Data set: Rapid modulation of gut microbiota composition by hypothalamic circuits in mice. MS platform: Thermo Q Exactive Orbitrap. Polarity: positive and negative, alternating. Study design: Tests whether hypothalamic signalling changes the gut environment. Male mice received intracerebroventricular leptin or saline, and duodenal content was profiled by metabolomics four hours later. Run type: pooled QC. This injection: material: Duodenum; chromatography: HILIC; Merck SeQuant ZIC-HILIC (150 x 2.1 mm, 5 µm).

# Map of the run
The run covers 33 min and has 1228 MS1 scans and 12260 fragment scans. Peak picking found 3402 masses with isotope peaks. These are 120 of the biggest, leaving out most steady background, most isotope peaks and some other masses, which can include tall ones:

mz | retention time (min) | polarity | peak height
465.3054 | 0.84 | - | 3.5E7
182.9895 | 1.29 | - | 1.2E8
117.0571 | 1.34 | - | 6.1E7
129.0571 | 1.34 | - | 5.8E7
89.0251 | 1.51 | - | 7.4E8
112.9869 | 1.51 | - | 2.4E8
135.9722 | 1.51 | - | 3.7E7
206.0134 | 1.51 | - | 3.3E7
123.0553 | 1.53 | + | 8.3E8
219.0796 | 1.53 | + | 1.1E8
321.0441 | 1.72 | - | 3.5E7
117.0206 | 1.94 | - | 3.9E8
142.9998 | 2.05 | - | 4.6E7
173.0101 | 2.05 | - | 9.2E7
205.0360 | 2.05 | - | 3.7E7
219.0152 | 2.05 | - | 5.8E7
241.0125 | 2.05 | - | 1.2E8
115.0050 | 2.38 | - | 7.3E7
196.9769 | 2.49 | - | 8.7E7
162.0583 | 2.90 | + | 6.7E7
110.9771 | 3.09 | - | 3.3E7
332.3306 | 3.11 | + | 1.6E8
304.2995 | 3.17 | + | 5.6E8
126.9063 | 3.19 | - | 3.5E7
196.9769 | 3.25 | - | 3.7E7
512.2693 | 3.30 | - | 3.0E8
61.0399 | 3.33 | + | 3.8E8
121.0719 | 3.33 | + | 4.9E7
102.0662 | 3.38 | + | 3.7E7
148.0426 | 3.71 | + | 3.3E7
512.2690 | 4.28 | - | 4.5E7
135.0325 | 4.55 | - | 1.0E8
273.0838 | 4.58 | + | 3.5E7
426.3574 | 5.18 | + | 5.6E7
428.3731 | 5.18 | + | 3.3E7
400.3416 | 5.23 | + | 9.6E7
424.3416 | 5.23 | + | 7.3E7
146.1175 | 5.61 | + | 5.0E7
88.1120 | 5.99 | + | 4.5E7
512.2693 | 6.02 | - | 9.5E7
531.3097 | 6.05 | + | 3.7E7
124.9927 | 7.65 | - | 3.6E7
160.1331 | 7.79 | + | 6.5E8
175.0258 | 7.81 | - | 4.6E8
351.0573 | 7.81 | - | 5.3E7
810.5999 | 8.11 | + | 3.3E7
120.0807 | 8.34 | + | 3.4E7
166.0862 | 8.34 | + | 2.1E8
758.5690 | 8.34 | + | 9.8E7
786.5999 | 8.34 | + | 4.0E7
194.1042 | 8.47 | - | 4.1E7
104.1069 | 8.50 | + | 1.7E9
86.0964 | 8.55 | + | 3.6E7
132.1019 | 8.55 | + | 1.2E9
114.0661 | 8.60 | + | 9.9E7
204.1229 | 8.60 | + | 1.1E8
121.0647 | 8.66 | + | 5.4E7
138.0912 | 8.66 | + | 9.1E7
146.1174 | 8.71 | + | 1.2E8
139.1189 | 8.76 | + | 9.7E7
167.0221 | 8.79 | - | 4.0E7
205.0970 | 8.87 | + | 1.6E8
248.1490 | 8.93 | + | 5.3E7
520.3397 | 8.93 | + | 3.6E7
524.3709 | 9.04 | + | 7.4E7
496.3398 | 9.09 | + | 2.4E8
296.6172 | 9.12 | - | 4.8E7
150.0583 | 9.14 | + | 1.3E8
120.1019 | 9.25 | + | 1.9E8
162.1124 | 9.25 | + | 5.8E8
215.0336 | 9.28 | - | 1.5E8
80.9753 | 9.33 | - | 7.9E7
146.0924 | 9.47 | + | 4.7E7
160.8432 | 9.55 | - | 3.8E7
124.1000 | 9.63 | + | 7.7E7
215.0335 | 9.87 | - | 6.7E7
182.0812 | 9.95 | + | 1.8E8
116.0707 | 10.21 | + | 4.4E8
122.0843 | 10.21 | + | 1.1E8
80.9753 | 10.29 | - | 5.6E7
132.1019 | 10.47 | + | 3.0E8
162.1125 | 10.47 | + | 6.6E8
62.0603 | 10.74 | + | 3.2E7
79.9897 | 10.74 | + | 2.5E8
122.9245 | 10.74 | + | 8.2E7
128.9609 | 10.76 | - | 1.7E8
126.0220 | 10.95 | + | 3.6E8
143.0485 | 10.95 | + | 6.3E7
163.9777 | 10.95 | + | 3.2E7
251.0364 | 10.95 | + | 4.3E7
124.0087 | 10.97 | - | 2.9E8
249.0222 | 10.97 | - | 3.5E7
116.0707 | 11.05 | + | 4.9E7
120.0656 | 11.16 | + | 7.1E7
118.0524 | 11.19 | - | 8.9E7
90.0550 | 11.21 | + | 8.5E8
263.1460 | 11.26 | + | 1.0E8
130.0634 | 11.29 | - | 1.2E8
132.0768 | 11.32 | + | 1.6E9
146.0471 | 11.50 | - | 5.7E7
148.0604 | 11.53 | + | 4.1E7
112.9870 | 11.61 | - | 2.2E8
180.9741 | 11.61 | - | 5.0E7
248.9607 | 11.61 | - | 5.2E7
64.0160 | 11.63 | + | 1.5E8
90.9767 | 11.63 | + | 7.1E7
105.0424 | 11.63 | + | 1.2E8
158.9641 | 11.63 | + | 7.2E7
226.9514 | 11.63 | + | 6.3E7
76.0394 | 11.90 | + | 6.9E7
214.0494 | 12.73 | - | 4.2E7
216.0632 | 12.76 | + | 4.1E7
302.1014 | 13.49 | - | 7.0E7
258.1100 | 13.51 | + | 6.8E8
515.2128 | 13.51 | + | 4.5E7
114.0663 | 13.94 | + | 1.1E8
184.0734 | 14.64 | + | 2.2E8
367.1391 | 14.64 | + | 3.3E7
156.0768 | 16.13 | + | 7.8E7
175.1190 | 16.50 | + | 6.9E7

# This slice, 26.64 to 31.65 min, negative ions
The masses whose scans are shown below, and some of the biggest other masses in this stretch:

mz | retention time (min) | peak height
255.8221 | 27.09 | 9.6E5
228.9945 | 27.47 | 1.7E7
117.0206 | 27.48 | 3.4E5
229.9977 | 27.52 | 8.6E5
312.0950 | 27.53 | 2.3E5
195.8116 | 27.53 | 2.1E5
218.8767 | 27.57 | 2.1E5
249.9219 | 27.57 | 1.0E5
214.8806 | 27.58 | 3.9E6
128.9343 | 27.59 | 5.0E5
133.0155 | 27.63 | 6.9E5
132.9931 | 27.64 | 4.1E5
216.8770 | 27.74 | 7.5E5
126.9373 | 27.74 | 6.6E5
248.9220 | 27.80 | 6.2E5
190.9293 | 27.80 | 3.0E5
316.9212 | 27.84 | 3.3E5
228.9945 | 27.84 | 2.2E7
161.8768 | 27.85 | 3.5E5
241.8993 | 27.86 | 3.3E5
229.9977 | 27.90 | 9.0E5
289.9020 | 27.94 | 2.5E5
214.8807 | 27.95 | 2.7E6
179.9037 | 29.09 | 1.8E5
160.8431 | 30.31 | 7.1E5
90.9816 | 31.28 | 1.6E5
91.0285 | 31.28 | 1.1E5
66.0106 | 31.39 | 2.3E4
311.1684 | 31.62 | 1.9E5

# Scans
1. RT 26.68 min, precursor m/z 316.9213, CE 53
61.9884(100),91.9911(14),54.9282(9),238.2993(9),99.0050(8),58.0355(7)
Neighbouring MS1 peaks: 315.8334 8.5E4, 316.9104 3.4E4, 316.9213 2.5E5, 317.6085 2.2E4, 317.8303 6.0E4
Tentative composition C7H8ClO6P2S-. This scan alone may not settle the call. Some main peaks are unassigned, so the spectrum may be mixed.

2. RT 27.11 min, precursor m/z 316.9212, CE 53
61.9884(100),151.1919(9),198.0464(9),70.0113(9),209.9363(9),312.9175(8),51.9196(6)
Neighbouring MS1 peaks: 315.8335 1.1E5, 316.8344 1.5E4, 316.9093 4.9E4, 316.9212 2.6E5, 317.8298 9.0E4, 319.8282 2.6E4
Tentative composition C7H8ClO6P2S-. This scan alone may not settle the call. Some main peaks are unassigned, so the spectrum may be mixed.

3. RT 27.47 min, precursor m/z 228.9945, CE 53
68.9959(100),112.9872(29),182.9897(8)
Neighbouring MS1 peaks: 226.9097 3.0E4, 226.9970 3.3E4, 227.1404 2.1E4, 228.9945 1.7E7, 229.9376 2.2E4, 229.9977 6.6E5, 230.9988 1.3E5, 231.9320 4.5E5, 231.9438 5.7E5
Tentative composition C4H3F6O4-. Confidence 0.84.
Fragment ions:
m/z 68.9959 CF3-
m/z 182.9897 C3HF6O2-

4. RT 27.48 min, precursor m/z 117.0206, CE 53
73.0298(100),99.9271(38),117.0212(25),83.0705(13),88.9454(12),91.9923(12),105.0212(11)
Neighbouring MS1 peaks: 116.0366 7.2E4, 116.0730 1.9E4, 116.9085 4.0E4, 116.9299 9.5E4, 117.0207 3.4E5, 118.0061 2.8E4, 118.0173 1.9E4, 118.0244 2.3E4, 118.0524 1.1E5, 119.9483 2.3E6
Precursor loses CO2 to 73.0298. Fragments with one fitting formula: 73.0298 C3H5O2-.

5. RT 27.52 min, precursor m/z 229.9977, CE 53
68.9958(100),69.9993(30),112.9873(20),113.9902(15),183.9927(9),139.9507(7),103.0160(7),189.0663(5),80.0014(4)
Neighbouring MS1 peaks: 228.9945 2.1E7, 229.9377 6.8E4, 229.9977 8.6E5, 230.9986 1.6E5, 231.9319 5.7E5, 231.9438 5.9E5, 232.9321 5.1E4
Tentative composition C4H3F6O4-. The selected precursor is its M+1 isotope peak. Confidence 0.79.

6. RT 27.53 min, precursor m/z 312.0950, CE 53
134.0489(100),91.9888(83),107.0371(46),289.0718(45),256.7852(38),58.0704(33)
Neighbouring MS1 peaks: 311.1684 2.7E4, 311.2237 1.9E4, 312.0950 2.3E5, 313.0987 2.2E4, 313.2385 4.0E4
Tentative composition C11H14N5O6-. This scan alone may not settle the call. Some main peaks are unassigned, so the spectrum may be mixed.

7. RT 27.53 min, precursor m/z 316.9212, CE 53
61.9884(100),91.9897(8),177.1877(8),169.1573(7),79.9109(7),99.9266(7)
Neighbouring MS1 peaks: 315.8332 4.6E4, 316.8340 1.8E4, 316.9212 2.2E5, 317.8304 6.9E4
Probably not a sample metabolite as such: salt cluster ion, N4O12Na3-. This scan alone may not settle the call. Confidence 0.83.

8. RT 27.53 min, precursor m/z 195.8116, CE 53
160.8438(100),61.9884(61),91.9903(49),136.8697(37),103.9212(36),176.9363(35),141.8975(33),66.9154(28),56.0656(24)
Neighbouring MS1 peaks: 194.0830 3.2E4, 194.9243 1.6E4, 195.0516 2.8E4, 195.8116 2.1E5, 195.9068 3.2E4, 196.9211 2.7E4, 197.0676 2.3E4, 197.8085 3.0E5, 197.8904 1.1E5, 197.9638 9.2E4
Reads as inorganic or metal-containing ion. Confidence 0.65.

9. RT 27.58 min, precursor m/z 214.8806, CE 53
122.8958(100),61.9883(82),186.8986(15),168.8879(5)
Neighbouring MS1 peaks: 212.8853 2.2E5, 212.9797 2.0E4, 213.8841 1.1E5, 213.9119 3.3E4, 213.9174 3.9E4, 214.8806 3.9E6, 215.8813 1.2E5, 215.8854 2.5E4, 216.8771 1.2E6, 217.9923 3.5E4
Reads as inorganic or metal-containing ion. This scan alone may not settle the call. Confidence 0.77.

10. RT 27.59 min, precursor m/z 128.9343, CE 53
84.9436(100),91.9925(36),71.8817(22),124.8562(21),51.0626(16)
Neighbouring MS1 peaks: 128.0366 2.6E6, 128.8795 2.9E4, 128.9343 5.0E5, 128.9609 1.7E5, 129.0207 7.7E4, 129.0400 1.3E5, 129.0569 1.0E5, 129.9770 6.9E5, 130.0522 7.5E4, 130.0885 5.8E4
Reads as inorganic or metal-containing ion. Confidence 0.65. The spectrum may be mixed.

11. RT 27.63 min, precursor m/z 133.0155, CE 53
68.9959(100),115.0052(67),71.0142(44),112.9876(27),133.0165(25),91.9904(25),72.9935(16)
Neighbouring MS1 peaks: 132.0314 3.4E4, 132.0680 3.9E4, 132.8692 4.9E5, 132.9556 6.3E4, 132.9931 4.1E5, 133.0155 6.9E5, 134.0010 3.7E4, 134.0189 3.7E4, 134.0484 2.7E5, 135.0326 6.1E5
Tentative composition C5HN4O-. This scan alone may not settle the call. Some main peaks are unassigned, so the spectrum may be mixed. The spectrum may be mixed.

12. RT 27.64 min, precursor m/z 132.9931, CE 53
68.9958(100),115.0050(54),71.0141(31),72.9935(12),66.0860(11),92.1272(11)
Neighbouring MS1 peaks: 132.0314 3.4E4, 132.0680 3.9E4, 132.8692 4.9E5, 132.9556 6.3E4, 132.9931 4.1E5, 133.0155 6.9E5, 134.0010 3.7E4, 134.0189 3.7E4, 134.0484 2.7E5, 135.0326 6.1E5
Fragments with one fitting formula: 71.0141 C3H3O2-. The spectrum may be mixed.

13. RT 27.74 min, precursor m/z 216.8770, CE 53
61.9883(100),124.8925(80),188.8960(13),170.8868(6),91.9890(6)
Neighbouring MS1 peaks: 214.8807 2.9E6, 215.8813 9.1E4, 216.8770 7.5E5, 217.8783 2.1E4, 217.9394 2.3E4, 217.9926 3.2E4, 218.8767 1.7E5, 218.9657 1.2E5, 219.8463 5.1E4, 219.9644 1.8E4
Reads as inorganic or metal-containing ion. Confidence 0.80.

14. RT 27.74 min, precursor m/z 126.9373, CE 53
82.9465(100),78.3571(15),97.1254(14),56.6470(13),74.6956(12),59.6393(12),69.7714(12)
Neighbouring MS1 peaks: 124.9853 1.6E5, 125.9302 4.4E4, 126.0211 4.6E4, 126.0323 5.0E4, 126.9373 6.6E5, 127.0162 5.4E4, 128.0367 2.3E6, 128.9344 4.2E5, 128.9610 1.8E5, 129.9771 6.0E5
Reads as inorganic or metal-containing ion. This scan alone may not settle the call. Confidence 0.78.

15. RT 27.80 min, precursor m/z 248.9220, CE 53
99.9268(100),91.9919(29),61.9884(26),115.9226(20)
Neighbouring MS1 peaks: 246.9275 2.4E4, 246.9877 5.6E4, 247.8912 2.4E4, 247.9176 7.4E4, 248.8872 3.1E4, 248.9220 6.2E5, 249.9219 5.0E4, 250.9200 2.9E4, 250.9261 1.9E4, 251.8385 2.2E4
Reads as inorganic or metal-containing ion. This scan alone may not settle the call. Confidence 0.78.

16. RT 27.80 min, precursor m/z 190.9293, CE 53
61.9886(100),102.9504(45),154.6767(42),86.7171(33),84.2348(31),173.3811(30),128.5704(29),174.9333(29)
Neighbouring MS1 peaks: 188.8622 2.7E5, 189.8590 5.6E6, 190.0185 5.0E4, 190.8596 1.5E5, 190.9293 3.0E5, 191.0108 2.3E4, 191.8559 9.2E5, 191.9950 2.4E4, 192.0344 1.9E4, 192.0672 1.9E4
Reads as inorganic or metal-containing ion. This scan alone may not settle the call. Confidence 0.78.

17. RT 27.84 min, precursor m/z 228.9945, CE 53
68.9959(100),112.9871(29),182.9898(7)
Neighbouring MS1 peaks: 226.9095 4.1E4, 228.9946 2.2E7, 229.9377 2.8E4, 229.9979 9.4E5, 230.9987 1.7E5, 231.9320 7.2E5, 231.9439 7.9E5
Tentative composition C4H3F6O4-. Confidence 0.84.
Fragment ions:
m/z 68.9959 CF3-
m/z 182.9898 C3HF6O2-

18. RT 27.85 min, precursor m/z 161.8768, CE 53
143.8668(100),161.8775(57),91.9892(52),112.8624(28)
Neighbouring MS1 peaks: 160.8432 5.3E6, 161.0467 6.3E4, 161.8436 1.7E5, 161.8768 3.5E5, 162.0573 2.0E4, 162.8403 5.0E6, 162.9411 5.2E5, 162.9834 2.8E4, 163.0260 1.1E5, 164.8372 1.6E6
Reads as inorganic or metal-containing ion. This scan alone may not settle the call. Confidence 0.78.

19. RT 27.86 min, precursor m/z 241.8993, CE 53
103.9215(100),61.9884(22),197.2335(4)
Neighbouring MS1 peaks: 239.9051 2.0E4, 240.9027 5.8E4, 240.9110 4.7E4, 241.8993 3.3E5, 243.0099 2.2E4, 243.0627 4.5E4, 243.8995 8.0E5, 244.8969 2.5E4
Reads as inorganic or metal-containing ion. This scan alone may not settle the call. Confidence 0.78.

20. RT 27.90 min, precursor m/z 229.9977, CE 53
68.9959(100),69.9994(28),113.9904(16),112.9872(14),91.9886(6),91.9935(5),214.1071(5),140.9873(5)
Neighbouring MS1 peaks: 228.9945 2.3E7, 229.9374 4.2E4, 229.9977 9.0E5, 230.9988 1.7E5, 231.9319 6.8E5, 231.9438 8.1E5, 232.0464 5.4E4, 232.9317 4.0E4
Tentative composition C4H3F6O4-. The selected precursor is its M+1 isotope peak. Confidence 0.80.

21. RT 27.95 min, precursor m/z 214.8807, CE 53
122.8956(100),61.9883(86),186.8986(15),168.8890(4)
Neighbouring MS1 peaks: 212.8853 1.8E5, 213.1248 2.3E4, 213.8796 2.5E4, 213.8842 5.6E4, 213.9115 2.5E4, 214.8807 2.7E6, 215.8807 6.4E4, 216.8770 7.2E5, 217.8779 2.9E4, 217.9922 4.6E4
Reads as inorganic or metal-containing ion. Confidence 0.80.

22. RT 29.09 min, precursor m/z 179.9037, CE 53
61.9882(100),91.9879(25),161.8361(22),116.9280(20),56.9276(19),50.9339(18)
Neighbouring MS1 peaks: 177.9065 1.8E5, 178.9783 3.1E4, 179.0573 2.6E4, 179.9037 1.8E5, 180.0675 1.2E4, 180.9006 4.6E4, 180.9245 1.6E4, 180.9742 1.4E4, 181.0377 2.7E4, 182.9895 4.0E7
Reads as inorganic or metal-containing ion. Confidence 0.65.

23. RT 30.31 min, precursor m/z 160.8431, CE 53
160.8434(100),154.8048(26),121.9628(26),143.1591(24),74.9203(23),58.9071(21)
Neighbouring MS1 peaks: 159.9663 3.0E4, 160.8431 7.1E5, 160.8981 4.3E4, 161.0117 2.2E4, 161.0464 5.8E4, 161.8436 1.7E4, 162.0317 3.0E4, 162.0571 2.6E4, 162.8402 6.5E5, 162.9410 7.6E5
Reads as inorganic or metal-containing ion. Confidence 0.65.

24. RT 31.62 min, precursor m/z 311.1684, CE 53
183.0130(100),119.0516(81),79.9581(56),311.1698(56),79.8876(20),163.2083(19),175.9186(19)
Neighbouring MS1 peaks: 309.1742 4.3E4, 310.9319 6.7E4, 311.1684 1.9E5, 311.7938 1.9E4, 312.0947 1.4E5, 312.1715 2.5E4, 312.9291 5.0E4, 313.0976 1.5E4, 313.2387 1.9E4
Likely formula C17H28O3S ([M-H]-, ion C17H27O3S-). Confidence 0.96. Likely class: Benzene and substituted derivatives.
Structure candidates for C17H28O3S [M-H]-, most likely first:
C11-LAS, CCCCCCC(CCCC)c1ccc(S(=O)(=O)O)cc1: 0.11
4-undecan-3-ylbenzenesulfonic acid, CCCCCCCCC(CC)c1ccc(S(=O)(=O)O)cc1: 0.07
4-undecan-6-ylbenzenesulfonic acid, CCCCCC(CCCCC)c1ccc(S(=O)(=O)O)cc1: 0.05
4-undecan-4-ylbenzenesulfonic acid, CCCCCCCC(CCC)c1ccc(S(=O)(=O)O)cc1 (in silico): 0.05
other: 0.72
Fragment ions:
m/z 183.0130 C8H7O3S-
m/z 311.1698 C17H27O3S- (precursor)

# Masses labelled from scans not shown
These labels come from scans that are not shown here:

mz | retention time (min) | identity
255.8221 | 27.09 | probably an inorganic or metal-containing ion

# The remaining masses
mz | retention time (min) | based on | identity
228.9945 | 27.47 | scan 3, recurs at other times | tentatively C4H3F6O4- (perhaps background, or a peak's tail)
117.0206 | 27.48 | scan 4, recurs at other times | no label (perhaps background, or a peak's tail)
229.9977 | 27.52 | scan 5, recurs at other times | perhaps an isotope peak of C4H3F6O4- (perhaps background, or a peak's tail)
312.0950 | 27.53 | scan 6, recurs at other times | tentatively C11H14N5O6- (the spectrum may be mixed) (perhaps background, or a peak's tail)
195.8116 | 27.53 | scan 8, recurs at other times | probably an inorganic or metal-containing ion (perhaps background, or a peak's tail)
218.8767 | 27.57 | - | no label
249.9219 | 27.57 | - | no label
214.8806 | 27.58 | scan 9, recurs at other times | probably an inorganic or metal-containing ion (perhaps background, or a peak's tail)
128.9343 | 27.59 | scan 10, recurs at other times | probably an inorganic or metal-containing ion (perhaps background, or a peak's tail)
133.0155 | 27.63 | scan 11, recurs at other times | tentatively C5HN4O- (the spectrum may be mixed) (perhaps background, or a peak's tail)
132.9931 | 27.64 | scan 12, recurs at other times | no label (perhaps background, or a peak's tail)
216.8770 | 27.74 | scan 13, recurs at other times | probably an inorganic or metal-containing ion (perhaps background, or a peak's tail)
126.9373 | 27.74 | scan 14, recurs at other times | probably an inorganic or metal-containing ion (perhaps background, or a peak's tail)
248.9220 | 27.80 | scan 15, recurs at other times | probably an inorganic or metal-containing ion (perhaps background, or a peak's tail)
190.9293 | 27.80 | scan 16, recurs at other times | probably an inorganic or metal-containing ion (perhaps background, or a peak's tail)
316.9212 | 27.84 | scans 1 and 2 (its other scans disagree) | tentatively C7H8ClO6P2S- (the spectrum may be mixed)
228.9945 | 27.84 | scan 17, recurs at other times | tentatively C4H3F6O4- (perhaps background, or a peak's tail)
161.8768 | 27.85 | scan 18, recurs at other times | probably an inorganic or metal-containing ion (perhaps background, or a peak's tail)
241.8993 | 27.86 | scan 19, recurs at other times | probably an inorganic or metal-containing ion (perhaps background, or a peak's tail)
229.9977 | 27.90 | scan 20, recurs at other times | perhaps an isotope peak of C4H3F6O4- (perhaps background, or a peak's tail)
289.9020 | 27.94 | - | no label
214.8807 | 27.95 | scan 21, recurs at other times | probably an inorganic or metal-containing ion (perhaps background, or a peak's tail)
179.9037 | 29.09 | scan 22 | probably an inorganic or metal-containing ion
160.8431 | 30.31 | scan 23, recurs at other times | probably an inorganic or metal-containing ion (perhaps background, or a peak's tail)
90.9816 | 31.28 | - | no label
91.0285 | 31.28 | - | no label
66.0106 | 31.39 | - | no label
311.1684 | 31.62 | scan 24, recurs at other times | probably C17H28O3S [M-H]- (perhaps background, or a peak's tail)